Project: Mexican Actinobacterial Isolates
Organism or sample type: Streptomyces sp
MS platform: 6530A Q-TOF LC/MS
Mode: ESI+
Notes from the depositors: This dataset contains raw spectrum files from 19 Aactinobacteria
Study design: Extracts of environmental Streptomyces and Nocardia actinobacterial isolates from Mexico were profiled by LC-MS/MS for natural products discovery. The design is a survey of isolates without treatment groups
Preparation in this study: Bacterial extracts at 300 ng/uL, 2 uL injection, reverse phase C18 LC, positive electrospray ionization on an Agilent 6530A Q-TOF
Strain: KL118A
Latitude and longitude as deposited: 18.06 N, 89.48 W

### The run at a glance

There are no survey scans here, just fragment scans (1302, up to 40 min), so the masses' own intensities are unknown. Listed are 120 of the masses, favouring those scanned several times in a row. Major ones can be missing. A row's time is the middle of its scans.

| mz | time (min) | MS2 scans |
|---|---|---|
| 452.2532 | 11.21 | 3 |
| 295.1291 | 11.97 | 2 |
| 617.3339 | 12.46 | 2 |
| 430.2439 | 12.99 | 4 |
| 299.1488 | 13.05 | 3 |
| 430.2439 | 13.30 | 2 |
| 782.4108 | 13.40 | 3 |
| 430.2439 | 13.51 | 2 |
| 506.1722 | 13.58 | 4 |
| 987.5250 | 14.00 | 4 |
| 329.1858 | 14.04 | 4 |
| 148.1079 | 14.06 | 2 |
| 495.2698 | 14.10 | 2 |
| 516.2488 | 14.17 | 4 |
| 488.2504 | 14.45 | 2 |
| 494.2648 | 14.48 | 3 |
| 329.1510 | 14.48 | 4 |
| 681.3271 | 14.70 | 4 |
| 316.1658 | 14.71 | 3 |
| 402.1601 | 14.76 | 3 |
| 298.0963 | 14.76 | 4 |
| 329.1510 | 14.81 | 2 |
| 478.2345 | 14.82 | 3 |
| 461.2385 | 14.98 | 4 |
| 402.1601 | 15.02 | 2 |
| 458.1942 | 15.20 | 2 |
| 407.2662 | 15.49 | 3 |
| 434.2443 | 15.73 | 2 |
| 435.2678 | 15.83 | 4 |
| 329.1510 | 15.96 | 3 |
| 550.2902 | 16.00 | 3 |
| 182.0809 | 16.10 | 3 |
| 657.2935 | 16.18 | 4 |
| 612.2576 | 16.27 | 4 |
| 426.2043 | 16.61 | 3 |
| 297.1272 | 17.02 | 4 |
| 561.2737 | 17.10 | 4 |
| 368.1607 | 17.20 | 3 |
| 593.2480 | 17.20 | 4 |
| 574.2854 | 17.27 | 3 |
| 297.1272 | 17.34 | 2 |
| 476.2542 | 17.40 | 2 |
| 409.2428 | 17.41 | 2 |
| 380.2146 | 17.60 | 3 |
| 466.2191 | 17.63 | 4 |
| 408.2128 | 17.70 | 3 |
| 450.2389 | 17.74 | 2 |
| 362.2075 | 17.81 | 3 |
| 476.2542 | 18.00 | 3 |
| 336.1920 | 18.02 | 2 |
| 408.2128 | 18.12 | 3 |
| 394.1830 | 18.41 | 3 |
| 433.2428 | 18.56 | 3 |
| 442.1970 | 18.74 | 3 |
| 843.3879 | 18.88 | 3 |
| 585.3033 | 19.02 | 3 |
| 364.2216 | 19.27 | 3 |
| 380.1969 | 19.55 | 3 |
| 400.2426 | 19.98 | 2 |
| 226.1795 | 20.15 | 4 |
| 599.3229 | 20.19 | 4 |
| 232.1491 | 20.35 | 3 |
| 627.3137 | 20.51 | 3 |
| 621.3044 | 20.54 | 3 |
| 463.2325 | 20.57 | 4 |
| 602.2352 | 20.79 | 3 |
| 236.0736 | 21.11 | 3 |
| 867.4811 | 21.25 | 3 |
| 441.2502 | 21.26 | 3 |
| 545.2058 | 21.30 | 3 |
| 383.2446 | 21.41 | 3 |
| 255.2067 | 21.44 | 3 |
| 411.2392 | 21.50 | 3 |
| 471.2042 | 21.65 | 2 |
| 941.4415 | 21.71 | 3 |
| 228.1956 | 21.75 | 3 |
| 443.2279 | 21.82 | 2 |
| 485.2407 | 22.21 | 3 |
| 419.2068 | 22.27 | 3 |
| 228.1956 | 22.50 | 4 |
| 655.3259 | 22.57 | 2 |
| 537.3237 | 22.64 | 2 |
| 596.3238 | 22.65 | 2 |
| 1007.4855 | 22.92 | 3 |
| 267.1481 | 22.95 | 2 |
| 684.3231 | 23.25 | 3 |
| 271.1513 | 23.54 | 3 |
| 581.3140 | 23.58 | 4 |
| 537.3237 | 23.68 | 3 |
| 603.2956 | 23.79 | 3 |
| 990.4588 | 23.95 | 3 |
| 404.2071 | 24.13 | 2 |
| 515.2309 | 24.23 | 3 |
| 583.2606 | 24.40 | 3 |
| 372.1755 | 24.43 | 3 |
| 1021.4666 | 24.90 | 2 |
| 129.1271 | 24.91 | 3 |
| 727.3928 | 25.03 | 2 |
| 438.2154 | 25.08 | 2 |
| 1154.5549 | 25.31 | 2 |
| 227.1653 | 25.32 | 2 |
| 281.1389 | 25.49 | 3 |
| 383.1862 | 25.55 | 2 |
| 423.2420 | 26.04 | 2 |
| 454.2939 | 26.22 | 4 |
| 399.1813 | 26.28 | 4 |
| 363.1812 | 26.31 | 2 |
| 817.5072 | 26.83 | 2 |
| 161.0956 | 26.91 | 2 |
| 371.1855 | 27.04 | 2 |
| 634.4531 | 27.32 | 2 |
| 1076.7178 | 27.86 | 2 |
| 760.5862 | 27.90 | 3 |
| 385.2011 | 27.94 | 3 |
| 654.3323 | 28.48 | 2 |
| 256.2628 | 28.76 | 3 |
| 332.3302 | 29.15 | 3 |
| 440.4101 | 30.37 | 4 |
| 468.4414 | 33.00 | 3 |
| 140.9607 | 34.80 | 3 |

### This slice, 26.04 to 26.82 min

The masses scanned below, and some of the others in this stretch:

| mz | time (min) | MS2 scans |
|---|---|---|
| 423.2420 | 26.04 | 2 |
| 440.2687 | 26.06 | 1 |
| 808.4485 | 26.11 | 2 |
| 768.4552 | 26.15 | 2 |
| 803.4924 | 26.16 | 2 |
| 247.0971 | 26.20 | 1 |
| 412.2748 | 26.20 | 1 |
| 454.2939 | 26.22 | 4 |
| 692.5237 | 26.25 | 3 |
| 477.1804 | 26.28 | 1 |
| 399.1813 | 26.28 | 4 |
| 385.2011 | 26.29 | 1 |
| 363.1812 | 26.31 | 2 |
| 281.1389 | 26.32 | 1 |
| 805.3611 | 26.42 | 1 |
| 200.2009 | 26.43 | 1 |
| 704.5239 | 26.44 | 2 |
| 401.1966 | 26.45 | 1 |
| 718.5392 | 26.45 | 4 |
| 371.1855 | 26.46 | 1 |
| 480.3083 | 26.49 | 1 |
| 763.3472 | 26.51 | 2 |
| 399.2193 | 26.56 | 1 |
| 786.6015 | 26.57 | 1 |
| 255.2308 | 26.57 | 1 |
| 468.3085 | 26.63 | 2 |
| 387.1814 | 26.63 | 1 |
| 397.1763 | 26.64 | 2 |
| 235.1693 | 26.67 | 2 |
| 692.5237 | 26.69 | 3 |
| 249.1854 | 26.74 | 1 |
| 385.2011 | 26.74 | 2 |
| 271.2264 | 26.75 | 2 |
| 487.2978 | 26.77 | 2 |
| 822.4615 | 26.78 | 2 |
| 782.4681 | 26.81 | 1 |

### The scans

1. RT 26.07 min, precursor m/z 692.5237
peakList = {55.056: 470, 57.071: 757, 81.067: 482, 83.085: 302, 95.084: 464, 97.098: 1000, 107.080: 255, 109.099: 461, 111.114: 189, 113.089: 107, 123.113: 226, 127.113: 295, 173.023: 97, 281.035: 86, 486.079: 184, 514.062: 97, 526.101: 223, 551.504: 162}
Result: Ion formula C37H75NO8P+; adduct and structure open. (p = 0.92). Class: Glycerophospholipids.
Peaks:
- 551.504: C35H67O4+ (C2H8NO4P lost)
- 127.113: C8H15O+
- 111.114: C8H15+
- 109.099: C8H13+
- 95.084: C7H11+
- 83.085: C6H11+
- 81.067: C6H9+
- 57.071: C4H9+

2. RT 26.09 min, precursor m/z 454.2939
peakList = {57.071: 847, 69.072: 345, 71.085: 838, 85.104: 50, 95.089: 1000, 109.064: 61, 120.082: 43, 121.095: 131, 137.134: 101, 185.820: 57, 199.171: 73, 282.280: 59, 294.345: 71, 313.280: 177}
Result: Ion formula C21H45NO7P+; adduct and structure open. A better scan would help confirm this.

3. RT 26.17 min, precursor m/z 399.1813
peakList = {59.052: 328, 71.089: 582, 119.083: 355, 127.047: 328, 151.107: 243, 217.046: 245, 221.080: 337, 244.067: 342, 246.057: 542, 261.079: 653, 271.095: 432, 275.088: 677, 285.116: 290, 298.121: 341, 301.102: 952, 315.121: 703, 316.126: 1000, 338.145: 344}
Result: No confident formula. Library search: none.

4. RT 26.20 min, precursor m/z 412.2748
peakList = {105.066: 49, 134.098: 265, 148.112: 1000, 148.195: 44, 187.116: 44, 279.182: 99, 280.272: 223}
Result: No confident formula. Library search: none.

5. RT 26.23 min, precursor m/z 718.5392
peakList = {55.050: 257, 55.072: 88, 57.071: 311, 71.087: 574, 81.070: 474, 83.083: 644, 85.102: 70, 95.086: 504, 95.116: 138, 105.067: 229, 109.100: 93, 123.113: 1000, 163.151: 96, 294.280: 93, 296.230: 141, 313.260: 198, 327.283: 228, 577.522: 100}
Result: Ion formula C39H77NO8P+; adduct and structure open. Much of the strong signal is not assigned to this ion.

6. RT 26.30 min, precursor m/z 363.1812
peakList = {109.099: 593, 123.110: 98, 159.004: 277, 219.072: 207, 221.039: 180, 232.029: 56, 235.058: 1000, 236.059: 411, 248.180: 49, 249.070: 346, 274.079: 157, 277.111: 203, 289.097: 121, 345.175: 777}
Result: Tentative composition C20H27O6+. A better scan would help confirm this.

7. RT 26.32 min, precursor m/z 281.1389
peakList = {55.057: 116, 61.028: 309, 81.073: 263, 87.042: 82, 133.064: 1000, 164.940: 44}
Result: Tentative composition C15H21O5+. (p = 0.79).
Peaks:
- 133.064: C9H9O+ (C6H12O4 lost)
- 87.042: C4H7O2+ (C11H14O3 lost)
- 61.028: C2H5O2+

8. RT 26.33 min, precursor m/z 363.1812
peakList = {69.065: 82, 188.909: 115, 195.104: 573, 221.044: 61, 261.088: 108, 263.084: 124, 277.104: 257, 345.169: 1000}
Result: Tentative composition C20H27O6+. (p = 0.83).
Ranked candidates for C20H26O6 [M+H]+:
- CC(CO)c1c(O)c(O)c2c(c1O)C(=O)C(O)=C1C(C)(C)CCCC12C 42%
- CC(C)c1c(O)c(O)c2c(c1O)C(=O)C(O)=C1C2(C)CCC(O)C1(C)C 5%
- not listed 53%
Peaks:
- 345.169: C20H25O5+ (H2O lost)
- 277.104: C15H17O5+ (C5H10O lost)
- 261.088: C18H13O2+
- 221.044: C11H9O5+ (C9H18O lost)

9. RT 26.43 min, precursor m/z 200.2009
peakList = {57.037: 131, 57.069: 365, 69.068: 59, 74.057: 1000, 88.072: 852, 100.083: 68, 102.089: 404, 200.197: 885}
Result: Ion formula C12H26NO+; adduct and structure open. A better scan would help confirm this. Much of the strong signal is not assigned to this ion.

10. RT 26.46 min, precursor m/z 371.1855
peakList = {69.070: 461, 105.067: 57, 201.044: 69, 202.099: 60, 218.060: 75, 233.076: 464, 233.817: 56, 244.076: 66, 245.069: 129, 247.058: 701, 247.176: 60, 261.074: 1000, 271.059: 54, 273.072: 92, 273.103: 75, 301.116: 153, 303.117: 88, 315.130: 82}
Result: [M+H]+ of C22H26O5; probably Furaquinocin C, COC1=C(C)C(=O)c2c(cc(O)c3c2OC(C)C3(C)CCC=C(C)C)C1=O or a near isomer. (p = 0.83). Class: Naphthofurans.
Ranked candidates for C22H26O5 [M+H]+:
- Furaquinocin C, COC1=C(C)C(=O)c2c(cc(O)c3c2OC(C)C3(C)CCC=C(C)C)C1=O 34%
- 6-linalyl-2-O,3-dimethylflaviolin, C=CC(C)(CCC=C(C)C)c1c(O)cc2c(c1O)C(=O)C(C)=C(OC)C2=O 10%
- not listed 56%
Peaks:
- 273.072: C15H13O5+ (C7H14 lost)
- 271.059: C15H11O5+ (C7H16 lost)
- 261.074: C14H13O5+ (C8H14 lost)
- 247.058: C13H11O5+ (C9H16 lost)
- 105.067: C8H9+
- 69.070: C5H9+

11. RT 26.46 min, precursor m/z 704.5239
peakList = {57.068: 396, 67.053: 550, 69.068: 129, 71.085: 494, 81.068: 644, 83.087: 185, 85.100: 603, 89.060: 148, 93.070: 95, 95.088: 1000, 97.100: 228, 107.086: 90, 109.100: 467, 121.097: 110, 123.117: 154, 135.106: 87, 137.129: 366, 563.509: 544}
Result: Ion formula C38H75NO8P+; adduct and structure open. (p = 1.00). Class: Glycerophospholipids.
Peaks:
- 563.509: C33H72O4P+ (C5H3NO4 lost)
- 123.117: C9H15+
- 109.100: C8H13+
- 107.086: C8H11+
- 97.100: C7H13+
- 93.070: C7H9+
- 85.100: C6H13+
- 83.087: C6H11+
- 81.068: C6H9+
- 71.085: C5H11+
- 69.068: C5H9+
- 67.053: C5H7+
- 57.068: C4H9+

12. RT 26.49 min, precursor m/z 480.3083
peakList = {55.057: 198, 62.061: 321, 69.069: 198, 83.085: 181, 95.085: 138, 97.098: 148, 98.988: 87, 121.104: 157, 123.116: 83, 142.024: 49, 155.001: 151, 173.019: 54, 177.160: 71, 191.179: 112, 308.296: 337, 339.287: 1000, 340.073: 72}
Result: Level 3: LPE 18:1 | C23H46NO7P | [M+H]+. Double-bond position and branching are not determined.
Peaks:
- 339.287: C21H39O3+ (C2H8NO4P lost)
- 308.296: C20H38NO+ (C3H9O6P lost)
- 191.179: C14H23+
- 173.019: C3H10O6P+
- 142.024: C2H9NO4P+
- 123.116: C9H15+
- 95.085: C7H11+
- 83.085: C6H11+
- 69.069: C5H9+
- 62.061: C2H8NO+

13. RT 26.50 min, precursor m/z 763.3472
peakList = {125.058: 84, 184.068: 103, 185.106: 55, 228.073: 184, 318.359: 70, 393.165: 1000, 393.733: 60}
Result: Appears at about the same time as scan 10, and the two masses fit one molecule, C22H26O5, as [M+H]+ there and [2M+Na]+ here. Tentatively Furaquinocin C, COC1=C(C)C(=O)c2c(cc(O)c3c2OC(C)C3(C)CCC=C(C)C)C1=O (C22H26O5, [2M+Na]+). (p = 0.67) Class: Naphthofurans. This ion alone may not settle the call.

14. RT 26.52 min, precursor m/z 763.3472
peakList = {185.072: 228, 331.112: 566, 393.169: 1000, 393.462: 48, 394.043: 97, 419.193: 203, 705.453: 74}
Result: Comes out with scan 10, and together they fit one molecule, C22H26O5, as [M+H]+ there and [2M+Na]+ here. Tentatively Furaquinocin C, COC1=C(C)C(=O)c2c(cc(O)c3c2OC(C)C3(C)CCC=C(C)C)C1=O (C22H26O5, [2M+Na]+). (p = 0.67) Class: Naphthofurans. This ion alone may not settle the call.

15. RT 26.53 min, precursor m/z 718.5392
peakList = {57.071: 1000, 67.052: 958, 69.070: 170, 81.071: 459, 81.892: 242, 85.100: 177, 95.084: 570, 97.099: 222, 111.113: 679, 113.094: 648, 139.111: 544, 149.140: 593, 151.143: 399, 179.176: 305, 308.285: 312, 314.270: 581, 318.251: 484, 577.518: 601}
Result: Lipid: PE 34:1 (C39H76NO8P, [M+H]+). Only the total of carbons and double bonds is known.
Peaks:
- 577.518: C37H69O4+ (C2H8NO4P lost)
- 139.111: C9H15O+
- 113.094: C7H13O+
- 97.099: C7H13+
- 95.084: C7H11+
- 85.100: C6H13+
- 81.071: C6H9+
- 69.070: C5H9+
- 67.052: C5H7+
- 57.071: C4H9+

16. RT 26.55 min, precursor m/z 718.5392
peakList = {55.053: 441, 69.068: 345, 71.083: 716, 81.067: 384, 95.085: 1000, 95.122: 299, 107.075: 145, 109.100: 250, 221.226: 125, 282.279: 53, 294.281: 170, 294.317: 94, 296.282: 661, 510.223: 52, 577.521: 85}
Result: Ion formula C39H77NO8P+; adduct and structure open.

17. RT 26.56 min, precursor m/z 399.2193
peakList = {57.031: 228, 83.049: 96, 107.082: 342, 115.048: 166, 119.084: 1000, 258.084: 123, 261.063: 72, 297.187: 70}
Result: Low-mass fragments fit 115.048 C4H7N2O2+, 57.031 C3H5O+. Formula candidates: C22H28FN4O2+ 0.11. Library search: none.

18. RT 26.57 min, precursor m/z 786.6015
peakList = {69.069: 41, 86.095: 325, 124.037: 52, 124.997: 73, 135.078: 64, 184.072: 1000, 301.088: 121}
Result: Fragments are those of a phosphatidylcholine. Mass fits PC 36:2, C44H84NO8P, as [M+H]+.
Peaks:
- 184.072: C5H15NO4P+
- 135.078: C9H11O+
- 124.037: C6H6NO2+
- 86.095: C5H12N+
- 69.069: C5H9+

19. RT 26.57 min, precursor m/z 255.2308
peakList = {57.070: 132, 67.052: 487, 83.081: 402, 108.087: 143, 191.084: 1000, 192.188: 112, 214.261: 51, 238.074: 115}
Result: Tentative composition C16H31O2+. A better scan would help confirm this. Much of the strong signal is not assigned to this ion.

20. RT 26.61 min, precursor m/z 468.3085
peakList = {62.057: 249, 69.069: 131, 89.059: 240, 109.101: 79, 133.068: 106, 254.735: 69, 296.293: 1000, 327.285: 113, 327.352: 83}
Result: Tentative composition C22H47NO7P+. (p = 0.57). Class: Glycerophospholipids.
Peaks:
- 327.285: C20H39O3+ (C2H8NO4P lost)
- 296.293: C19H38NO+ (C3H9O6P lost)
- 109.101: C8H13+
- 89.059: C4H9O2+
- 69.069: C5H9+

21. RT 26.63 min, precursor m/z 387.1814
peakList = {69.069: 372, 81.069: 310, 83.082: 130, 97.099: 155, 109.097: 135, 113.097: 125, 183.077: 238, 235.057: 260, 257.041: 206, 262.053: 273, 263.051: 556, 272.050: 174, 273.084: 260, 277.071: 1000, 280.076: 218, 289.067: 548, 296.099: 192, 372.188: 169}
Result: Tentative composition C22H27O6+. (p = 0.82).
Peaks:
- 289.067: C15H13O6+ (C7H14 lost)
- 277.071: C14H13O6+ (C8H14 lost)
- 263.051: C13H11O6+ (C9H16 lost)
- 257.041: C14H9O5+ (C8H18O lost)
- 235.057: C12H11O5+ (C10H16O lost)
- 113.097: C7H13O+
- 97.099: C7H13+
- 81.069: C6H9+
- 69.069: C5H9+

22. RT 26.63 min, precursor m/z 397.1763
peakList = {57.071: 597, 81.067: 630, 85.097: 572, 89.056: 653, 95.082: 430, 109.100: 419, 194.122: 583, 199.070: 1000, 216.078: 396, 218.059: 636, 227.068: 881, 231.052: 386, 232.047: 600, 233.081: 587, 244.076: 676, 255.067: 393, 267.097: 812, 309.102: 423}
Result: Low-mass fragments fit 57.071 C4H9+. No confident formula. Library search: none.

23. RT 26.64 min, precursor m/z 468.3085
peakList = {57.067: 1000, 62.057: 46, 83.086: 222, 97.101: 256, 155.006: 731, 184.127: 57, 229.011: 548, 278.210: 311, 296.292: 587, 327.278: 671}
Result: Ion formula C22H47NO7P+; adduct and structure open. A better scan would help confirm this.

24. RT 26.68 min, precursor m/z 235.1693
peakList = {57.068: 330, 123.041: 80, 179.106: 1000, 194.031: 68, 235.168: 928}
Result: Likely 3,5-Ditert-butyl-4-hydroxybenzaldehyde, CC(C)(C)c1cc(C=O)cc(C(C)(C)C)c1O (C15H22O2, [M+H]+). (p = 0.88).
Ranked candidates for C15H22O2 [M+H]+:
- 3,5-Ditert-butyl-4-hydroxybenzaldehyde, CC(C)(C)c1cc(C=O)cc(C(C)(C)C)c1O 88%
- 3,5-Di-tert-butylsalicylaldehyde, CC(C)(C)c1cc(C=O)c(O)c(C(C)(C)C)c1 6%
- not listed 6%
Peaks:
- 235.168: C15H23O2+ precursor
- 179.106: C11H15O2+ from *c1cc(C=O)cc(C(C)(C)C)c1O
- 57.068: C4H9+ from *C(C)(C)C

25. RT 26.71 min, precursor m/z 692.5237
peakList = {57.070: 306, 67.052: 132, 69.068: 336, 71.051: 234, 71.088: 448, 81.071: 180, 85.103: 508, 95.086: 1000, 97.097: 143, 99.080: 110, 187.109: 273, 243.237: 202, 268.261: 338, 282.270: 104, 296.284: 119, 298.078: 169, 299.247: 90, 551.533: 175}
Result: Tentative composition C37H75NO8P+. (p = 0.89). Class: Glycerophospholipids.
Peaks:
- 268.261: C17H34NO+
- 187.109: C13H15O+
- 99.080: C6H11O+
- 95.086: C7H11+
- 81.071: C6H9+
- 69.068: C5H9+
- 67.052: C5H7+
- 57.070: C4H9+

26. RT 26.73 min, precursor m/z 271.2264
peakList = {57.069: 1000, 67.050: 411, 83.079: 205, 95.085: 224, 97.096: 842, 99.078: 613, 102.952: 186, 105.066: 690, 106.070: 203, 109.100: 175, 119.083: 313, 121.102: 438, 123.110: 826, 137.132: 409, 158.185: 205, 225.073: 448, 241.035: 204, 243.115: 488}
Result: Tentative composition C16H31O3+. A better scan would help confirm this. Much of the strong signal is not assigned to this ion.

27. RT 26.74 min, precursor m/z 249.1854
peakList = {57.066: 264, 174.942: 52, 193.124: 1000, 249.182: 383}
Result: Tentative composition C14H26NaO2+. This ion alone may not settle the call. Much of the strong signal is not assigned to this ion.

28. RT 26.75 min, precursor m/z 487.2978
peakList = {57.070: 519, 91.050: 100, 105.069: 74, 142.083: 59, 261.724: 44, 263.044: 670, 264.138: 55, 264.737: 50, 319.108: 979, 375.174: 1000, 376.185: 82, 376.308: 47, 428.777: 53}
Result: Tentatively CC(C)(C)c1cc2c(c(C(C)(C)C)c1)OP(=O)(O)Oc1c(cc(C(C)(C)C)cc1C(C)(C)C)C2 (C29H43O4P, [M+H]+). (p = 0.51). Class: Organic phosphoric acids and derivatives.
Ranked candidates for C29H43O4P [M+H]+:
- CC(C)(C)c1cc2c(c(C(C)(C)C)c1)OP(=O)(O)Oc1c(cc(C(C)(C)C)cc1C(C)(C)C)C2 51%
- CC(C)(C)c1ccc2c(C(C)(C)C)c1Cc1c(C(C)(C)C)ccc(c1C(C)(C)C)OP(=O)(O)O2 4%
- COP1(=O)Oc2c(cc(C(C)(C)C)cc2C(C)(C)C)-c2cc(C(C)(C)C)cc(C(C)(C)C)c2O1 4%
- CC(C)(C)c1cc2c(c(C(C)(C)C)c1)Cc1c(cc(C(C)(C)C)cc1C(C)(C)C)OP(=O)(O)O2 4%
- not listed 37%
Peaks:
- 375.174: C21H28O4P+ (C8H16 lost)
- 319.108: C17H20O4P+ (C12H24 lost)
- 263.044: C13H12O4P+
- 105.069: C8H9+
- 57.070: C4H9+

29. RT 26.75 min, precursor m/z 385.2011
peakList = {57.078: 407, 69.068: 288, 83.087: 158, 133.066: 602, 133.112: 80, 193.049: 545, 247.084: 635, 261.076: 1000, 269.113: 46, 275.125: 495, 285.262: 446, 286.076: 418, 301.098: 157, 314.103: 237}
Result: Low-mass fragments fit 83.087 C6H11+, 69.068 C5H9+. No confident formula. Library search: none.

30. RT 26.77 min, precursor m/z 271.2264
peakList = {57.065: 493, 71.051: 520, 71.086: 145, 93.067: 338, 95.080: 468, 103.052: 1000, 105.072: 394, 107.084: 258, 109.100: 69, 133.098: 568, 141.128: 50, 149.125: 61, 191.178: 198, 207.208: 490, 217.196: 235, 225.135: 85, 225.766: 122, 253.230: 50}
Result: Tentative composition C16H31O3+. A better scan would help confirm this. (p = 0.77).
Ranked candidates for C16H30O3 [M+H]+:
- Malyngolide, CCCCCCCCCC1(CO)CCC(C)C(=O)O1 5%
- 10-keto palmitic acid, CCCCCCC(=O)CCCCCCCCC(=O)O 3%
- not listed 92%
Peaks:
- 217.196: C16H25+ (3 H2O lost)
- 207.208: C15H27+ (CH2O2 + H2O lost)
- 191.178: C14H23+
- 141.128: C9H17O+ (C7H14O2 lost)
- 109.100: C8H13+ (C8H18O3 lost)
- 107.084: C8H11+
- 103.052: C8H7+
- 71.086: C5H11+
- 71.051: C4H7O+

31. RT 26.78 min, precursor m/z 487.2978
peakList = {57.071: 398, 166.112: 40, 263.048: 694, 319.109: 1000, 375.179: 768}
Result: Ion formula C29H44O4P+; adduct and structure open. A better scan would help confirm this.

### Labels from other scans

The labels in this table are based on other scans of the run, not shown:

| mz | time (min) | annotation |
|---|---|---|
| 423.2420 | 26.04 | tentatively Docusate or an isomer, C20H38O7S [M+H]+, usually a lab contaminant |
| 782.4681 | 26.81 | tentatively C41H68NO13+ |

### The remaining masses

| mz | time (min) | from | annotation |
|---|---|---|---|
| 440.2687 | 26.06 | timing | probably [M+NH4]+ of the molecule that gives 423.2420 (tentatively Docusate or an isomer), usually a lab contaminant |
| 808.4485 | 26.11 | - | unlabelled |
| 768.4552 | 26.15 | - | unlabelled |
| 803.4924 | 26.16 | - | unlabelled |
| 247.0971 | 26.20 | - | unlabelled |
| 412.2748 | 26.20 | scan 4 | unlabelled |
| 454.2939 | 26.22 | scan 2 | probably C21H45NO7P+ |
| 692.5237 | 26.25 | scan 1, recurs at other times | C37H75NO8P+ (perhaps background, or a peak's tail) |
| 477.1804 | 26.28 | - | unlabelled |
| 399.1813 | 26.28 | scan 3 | unlabelled |
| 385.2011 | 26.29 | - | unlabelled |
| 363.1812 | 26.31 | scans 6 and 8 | tentatively C20H27O6+ |
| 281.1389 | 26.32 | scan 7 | tentatively C15H21O5+ |
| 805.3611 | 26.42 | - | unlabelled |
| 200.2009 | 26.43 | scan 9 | probably C12H26NO+ (the spectrum may be mixed) |
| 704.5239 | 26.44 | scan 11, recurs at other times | C38H75NO8P+ (perhaps background, or a peak's tail) |
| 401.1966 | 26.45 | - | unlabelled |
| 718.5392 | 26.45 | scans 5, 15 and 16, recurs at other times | PE 34:1, C39H76NO8P [M+H]+ (perhaps background, or a peak's tail) |
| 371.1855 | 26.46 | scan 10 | likely Furaquinocin C or an isomer, C22H26O5 [M+H]+ |
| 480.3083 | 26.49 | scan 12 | LPE 18:1, C23H46NO7P [M+H]+ |
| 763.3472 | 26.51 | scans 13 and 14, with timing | probably [2M+Na]+ of the molecule that gives 371.1855 (likely Furaquinocin C or an isomer) |
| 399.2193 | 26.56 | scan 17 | unlabelled |
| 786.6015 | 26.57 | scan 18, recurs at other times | PC 36:2, C44H84NO8P [M+H]+ (perhaps background, or a peak's tail) |
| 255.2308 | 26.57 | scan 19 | tentatively C16H31O2+ (the spectrum may be mixed) |
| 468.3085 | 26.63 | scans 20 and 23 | tentatively C22H47NO7P+ |
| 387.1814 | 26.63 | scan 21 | tentatively C22H27O6+ |
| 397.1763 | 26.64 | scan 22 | unlabelled |
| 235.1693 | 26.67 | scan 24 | likely 3,5-Ditert-butyl-4-hydroxybenzaldehyde, C15H22O2 [M+H]+, usually a lab contaminant |
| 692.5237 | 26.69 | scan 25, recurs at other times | tentatively C37H75NO8P+ (perhaps background, or a peak's tail) |
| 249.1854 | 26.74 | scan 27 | tentatively C14H26NaO2+ (the spectrum may be mixed) |
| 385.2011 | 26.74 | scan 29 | unlabelled |
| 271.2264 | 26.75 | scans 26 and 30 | tentatively C16H31O3+ (the spectrum may be mixed) |
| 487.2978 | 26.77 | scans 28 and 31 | tentatively CC(C)(C)c1cc2c(c(C(C)(C)C)c1)OP(=O)(O)Oc1c(cc(C(C)(C)C)cc1C(C)(C)C)C2, C29H43O4P [M+H]+, usually a lab contaminant |
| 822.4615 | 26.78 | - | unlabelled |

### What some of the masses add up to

- At 26.04 min, 2 masses probably come from one molecule, tentatively Docusate or an isomer (C20H38O7S), usually a lab contaminant: 423.2420 [M+H]+ and 440.2687 [M+NH4]+.
- At 26.46 min, 2 masses probably come from one molecule, likely Furaquinocin C or an isomer (C22H26O5): 371.1855 [M+H]+ and 763.3472 [2M+Na]+.